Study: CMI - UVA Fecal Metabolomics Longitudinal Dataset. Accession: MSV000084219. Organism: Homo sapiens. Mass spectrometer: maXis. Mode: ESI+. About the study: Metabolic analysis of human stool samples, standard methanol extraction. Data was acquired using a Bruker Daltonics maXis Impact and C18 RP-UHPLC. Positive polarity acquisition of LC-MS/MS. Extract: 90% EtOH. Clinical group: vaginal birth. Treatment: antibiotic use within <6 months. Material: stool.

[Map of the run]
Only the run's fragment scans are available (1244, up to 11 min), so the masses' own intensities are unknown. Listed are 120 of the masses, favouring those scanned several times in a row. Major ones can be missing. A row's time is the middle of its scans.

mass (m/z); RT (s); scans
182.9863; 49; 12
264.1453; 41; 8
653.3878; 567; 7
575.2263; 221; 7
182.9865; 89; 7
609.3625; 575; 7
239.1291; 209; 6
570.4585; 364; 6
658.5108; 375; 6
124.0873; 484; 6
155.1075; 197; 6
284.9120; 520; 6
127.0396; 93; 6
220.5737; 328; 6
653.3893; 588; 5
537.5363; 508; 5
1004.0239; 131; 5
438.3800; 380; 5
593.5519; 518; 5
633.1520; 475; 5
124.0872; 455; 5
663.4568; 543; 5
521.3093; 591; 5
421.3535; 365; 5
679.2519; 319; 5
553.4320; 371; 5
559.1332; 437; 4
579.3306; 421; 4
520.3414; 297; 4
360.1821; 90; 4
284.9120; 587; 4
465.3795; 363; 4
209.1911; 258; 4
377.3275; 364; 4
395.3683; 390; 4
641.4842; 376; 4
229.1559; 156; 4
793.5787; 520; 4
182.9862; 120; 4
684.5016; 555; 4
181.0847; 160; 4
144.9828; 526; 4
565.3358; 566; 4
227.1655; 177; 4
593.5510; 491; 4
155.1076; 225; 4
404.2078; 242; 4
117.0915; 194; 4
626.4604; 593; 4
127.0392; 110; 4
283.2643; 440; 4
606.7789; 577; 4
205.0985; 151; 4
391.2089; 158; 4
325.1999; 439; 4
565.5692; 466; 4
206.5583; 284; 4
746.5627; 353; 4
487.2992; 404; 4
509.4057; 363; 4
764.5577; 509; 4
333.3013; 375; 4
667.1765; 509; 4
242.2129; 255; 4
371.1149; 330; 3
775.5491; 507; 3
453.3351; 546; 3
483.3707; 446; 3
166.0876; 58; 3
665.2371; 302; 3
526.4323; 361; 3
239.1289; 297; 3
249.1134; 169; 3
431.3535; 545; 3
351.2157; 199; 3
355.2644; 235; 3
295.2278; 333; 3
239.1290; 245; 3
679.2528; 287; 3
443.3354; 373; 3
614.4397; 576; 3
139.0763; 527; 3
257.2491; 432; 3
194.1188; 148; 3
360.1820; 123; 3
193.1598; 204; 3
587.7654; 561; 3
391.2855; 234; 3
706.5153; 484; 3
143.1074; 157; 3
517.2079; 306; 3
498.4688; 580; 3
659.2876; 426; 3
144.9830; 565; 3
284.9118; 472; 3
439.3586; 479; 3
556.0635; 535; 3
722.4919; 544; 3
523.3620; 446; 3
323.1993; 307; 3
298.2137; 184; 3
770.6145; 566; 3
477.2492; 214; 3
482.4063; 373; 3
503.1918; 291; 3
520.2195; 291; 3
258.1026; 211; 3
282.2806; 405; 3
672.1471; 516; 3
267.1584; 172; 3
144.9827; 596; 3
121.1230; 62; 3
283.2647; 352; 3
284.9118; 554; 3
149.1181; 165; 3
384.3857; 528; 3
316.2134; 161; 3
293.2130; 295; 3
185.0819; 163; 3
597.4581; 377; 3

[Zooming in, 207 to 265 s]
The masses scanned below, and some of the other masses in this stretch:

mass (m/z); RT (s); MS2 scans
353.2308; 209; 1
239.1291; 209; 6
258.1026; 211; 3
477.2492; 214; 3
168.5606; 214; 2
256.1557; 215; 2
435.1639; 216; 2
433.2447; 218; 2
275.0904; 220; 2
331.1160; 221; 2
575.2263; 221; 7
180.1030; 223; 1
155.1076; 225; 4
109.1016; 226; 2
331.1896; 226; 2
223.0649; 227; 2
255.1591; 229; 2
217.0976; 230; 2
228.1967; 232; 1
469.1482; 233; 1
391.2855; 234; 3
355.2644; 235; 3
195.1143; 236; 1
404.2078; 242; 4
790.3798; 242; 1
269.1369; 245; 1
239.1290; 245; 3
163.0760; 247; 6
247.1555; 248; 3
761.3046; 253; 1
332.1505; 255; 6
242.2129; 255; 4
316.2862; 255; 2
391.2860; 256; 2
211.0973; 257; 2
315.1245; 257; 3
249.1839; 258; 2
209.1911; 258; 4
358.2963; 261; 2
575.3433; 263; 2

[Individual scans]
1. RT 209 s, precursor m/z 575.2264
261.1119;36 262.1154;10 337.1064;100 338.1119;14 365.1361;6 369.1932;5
Tentative composition C31H36NaO9+.
Peaks: 369.1932 C19H29O7+; 365.1361 C20H22NaO5+

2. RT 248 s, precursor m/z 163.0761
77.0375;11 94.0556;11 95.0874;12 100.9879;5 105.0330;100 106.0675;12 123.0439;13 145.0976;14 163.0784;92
Ranked ion formulas (unconfirmed): C10H11O2+, score 0.79. Assuming C10H11O2+: peaks explained: 123.0439 C7H7O2+, 105.0330 C7H5O+.

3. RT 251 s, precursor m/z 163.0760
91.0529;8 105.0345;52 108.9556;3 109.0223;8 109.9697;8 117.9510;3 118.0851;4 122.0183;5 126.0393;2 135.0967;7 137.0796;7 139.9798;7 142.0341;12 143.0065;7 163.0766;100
Ion C10H11O2+, likely [M+H]+ of C10H10O2; structure open.

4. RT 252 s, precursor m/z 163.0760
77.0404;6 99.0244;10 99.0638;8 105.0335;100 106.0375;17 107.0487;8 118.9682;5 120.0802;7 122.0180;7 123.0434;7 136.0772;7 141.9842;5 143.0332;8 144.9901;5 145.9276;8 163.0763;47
Ion C10H11O2+, likely [M+H]+ of C10H10O2; structure open.
Peaks: 163.0763 precursor; 107.0487 C7H7O+ loss of C3H4O; 105.0335 C7H5O+ loss of C3H6O
Ranked candidates for C10H10O2 [M+H]+: 0.16 1-(7-methoxycyclohepta-1,3,4,6-tetraen-1-yl)ethanone, COC1=CC=C=CC=C1C(C)=O; 0.12 Benzoylacetone, CC(=O)CC(=O)c1ccccc1; 0.11 Allyl benzoate, C=CCOC(=O)c1ccccc1; 0.61 something else

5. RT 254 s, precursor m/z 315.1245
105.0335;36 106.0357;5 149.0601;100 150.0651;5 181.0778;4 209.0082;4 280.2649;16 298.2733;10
Likely Diethylene glycol dibenzoate, O=C(OCCOCCOC(=O)c1ccccc1)c1ccccc1 or a close isomer (C18H18O5, [M+H]+).
Peaks: 149.0601 C9H9O2+; 105.0335 C7H5O+
Ranked candidates for C18H18O5 [M+H]+: 0.43 Diethylene glycol dibenzoate, O=C(OCCOCCOC(=O)c1ccccc1)c1ccccc1; 0.57 something else

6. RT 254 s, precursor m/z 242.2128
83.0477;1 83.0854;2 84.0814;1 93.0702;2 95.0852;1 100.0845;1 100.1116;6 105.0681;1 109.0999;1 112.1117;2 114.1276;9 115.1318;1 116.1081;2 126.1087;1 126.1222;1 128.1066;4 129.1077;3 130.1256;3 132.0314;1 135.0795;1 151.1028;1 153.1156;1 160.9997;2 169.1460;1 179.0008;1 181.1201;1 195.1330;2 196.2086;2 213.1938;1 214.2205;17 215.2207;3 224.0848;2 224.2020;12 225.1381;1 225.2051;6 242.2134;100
Tentative composition C14H28NO2+.
Peaks: 242.2134 precursor; 224.2020 C14H26NO+ loss of H2O; 128.1066 C7H14NO+; 116.1081 C6H14NO+; 114.1276 C7H16N+; 112.1117 C7H14N+; 100.1116 C6H14N+; 95.0852 C7H11+; 93.0702 C7H9+; 84.0814 C5H10N+; 83.0854 C6H11+

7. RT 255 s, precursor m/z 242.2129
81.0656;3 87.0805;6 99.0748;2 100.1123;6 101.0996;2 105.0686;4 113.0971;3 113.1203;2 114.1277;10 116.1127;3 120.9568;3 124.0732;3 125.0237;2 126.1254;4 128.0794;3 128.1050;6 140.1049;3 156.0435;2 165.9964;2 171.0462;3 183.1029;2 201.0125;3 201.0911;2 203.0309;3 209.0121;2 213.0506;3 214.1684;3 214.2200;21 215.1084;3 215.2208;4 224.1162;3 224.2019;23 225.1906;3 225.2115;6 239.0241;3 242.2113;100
Ion C14H28NO2+, likely [M+H]+ of C14H27NO2; structure open.

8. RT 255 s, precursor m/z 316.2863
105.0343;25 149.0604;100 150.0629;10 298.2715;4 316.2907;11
The ion is C18H38NO3+. This scan alone may not settle the call.

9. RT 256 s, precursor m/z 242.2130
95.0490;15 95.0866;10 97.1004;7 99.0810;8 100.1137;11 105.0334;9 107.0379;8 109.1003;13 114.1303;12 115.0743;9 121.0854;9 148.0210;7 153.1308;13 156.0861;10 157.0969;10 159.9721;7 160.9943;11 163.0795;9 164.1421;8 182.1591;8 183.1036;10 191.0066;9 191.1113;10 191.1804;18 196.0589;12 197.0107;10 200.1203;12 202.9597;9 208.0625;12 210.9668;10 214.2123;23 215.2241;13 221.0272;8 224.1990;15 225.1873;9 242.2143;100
Tentative composition C14H28NO2+. This scan alone may not settle the call.

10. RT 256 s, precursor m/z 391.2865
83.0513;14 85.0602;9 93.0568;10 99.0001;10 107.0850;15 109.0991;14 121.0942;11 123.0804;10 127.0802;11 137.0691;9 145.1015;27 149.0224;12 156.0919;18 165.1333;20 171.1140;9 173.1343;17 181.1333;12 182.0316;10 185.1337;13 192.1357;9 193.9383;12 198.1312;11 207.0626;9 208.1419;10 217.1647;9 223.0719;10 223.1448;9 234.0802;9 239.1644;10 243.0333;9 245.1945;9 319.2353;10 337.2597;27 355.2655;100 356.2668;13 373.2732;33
Tentative composition C24H39O4+. Likely class: Steroids and steroid derivatives.
Peaks: 373.2732 C24H37O3+ loss of H2O; 355.2655 C24H35O2+ loss of 2 H2O; 239.1644 C14H23O3+; 185.1337 C14H17+; 173.1343 C13H17+; 145.1015 C11H13+; 123.0804 C8H11O+; 107.0850 C8H11+

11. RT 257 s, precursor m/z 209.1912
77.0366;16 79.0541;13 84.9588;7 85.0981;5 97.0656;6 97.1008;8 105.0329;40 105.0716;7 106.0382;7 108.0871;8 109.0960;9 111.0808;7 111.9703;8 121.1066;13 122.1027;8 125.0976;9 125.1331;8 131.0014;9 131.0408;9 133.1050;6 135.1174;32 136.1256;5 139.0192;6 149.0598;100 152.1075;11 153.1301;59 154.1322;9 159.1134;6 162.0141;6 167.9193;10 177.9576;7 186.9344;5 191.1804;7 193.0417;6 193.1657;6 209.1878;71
Mass differences fit C4H8 to 153.1301. Fragments with one fitting formula: 135.1174 C10H15+, 125.1331 C9H17+, 125.0976 C8H13O+, 97.1008 C7H13+, 97.0656 C6H9O+, 79.0541 C6H7+.

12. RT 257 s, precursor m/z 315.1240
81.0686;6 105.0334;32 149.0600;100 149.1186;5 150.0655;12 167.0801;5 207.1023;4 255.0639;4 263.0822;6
Likely Diethylene glycol dibenzoate, O=C(OCCOCCOC(=O)c1ccccc1)c1ccccc1 or a close isomer (C18H18O5, [M+H]+).
Peaks: 207.1023 C12H15O3+; 149.0600 C9H9O2+; 105.0334 C7H5O+
Ranked candidates for C18H18O5 [M+H]+: 0.43 Diethylene glycol dibenzoate, O=C(OCCOCCOC(=O)c1ccccc1)c1ccccc1; 0.57 something else

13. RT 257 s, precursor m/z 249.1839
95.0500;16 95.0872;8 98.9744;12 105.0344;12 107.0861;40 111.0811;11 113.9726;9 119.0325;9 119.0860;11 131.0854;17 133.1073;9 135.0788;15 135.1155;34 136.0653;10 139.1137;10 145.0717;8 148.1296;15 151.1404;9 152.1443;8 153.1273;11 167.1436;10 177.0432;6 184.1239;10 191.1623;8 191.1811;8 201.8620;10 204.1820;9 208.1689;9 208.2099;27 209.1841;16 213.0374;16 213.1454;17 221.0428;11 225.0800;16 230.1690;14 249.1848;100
Fragments with one fitting formula: 131.0854 C10H11+, 119.0860 C9H11+, 107.0861 C8H11+, 95.0500 C6H7O+.

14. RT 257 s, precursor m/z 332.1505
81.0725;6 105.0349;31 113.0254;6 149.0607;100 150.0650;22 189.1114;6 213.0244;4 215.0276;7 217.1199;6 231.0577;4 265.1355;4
The ion is C18H22NO5+. This scan alone may not settle the call.
Peaks: 149.0607 C9H9O2+; 105.0349 C7H5O+

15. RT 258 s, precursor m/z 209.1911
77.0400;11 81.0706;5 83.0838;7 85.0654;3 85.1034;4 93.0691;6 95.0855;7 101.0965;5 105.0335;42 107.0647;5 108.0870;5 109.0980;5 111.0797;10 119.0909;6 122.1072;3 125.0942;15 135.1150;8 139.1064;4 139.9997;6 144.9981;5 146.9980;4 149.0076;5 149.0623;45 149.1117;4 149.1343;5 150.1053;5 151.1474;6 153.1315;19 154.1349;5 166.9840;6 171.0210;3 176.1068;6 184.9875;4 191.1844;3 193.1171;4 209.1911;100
Tentative composition C14H25O+.

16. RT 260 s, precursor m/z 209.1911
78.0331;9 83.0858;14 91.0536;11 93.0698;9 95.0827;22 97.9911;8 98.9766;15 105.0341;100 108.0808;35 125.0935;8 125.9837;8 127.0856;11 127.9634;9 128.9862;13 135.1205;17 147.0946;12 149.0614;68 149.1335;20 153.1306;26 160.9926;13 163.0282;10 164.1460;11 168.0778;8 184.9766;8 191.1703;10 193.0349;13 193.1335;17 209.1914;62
The ion is C14H25O+. This scan alone may not settle the call. Some main peaks are unassigned, so the spectrum may be mixed.

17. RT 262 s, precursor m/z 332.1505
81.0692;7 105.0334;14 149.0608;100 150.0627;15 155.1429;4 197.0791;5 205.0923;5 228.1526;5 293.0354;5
Tentative composition C18H22NO5+.
Peaks: 149.0608 C9H9O2+; 105.0334 C7H5O+; 81.0692 C6H9+

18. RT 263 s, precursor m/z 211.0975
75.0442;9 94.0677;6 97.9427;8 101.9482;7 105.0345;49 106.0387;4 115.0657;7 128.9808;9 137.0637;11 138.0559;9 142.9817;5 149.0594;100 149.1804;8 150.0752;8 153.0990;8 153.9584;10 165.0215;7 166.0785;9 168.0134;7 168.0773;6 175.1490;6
Ion C11H15O4+, likely [M+H]+ of C11H14O4; structure open.
Peaks: 149.0594 C9H9O2+ loss of C2H6O2; 105.0345 C7H5O+; 75.0442 C3H7O2+
Ranked candidates for C11H14O4 [M+H]+: 0.44 2-(2-Hydroxyethoxy)ethyl benzoate, O=C(OCCOCCO)c1ccccc1; 0.19 2-(methoxymethoxy)ethyl benzoate, COCOCCOC(=O)c1ccccc1; 0.37 something else

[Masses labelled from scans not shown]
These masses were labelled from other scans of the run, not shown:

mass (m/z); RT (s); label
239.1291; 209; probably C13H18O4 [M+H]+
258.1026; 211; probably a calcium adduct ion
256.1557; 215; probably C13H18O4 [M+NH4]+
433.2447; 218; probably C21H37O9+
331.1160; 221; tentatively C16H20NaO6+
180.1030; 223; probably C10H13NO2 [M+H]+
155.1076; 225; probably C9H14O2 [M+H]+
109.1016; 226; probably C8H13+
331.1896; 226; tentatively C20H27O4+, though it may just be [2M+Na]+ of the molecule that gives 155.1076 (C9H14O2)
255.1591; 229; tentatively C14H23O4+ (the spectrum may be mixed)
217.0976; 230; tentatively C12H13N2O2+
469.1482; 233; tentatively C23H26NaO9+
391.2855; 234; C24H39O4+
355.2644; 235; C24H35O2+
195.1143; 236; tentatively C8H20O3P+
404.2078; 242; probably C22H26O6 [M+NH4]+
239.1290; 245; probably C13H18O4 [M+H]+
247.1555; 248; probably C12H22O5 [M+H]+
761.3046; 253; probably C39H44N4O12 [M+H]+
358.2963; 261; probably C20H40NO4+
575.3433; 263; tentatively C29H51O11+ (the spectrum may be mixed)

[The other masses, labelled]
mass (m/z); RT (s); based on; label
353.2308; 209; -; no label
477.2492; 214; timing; probably [2M+H]+ of the molecule that gives 239.1291 (C13H18O4)
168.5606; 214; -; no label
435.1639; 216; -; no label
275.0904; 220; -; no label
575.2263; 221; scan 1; tentatively C31H36NaO9+
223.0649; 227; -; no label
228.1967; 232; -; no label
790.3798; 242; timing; probably [2M+NH4]+ of the molecule that gives 404.2078 (C22H26O6)
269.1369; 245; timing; probably [M+Na]+ of the molecule that gives 247.1555 (C12H22O5)
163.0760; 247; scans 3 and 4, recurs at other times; probably C10H10O2 [M+H]+ (perhaps background, or a peak's tail)
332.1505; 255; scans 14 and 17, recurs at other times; probably C18H22NO5+ (perhaps background, or a peak's tail)
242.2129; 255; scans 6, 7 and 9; probably C14H27NO2 [M+H]+
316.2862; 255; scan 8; probably C18H38NO3+
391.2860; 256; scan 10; tentatively C24H39O4+
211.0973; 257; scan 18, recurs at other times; probably C11H14O4 [M+H]+ (perhaps background, or a peak's tail)
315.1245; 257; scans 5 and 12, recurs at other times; likely Diethylene glycol dibenzoate or an isomer, C18H18O5 [M+H]+, usually a lab contaminant (perhaps background, or a peak's tail)
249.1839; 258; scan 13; no label
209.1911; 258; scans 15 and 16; tentatively C14H25O+

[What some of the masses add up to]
- At 209 s, 2 masses probably come from one molecule, C13H18O4: 239.1291 [M+H]+ and 477.2492 [2M+H]+.
- At 242 s, 2 masses probably come from one molecule, C22H26O6: 404.2078 [M+NH4]+ and 790.3798 [2M+NH4]+.
- At 248 s, 2 masses probably come from one molecule, C12H22O5: 247.1555 [M+H]+ and 269.1369 [M+Na]+.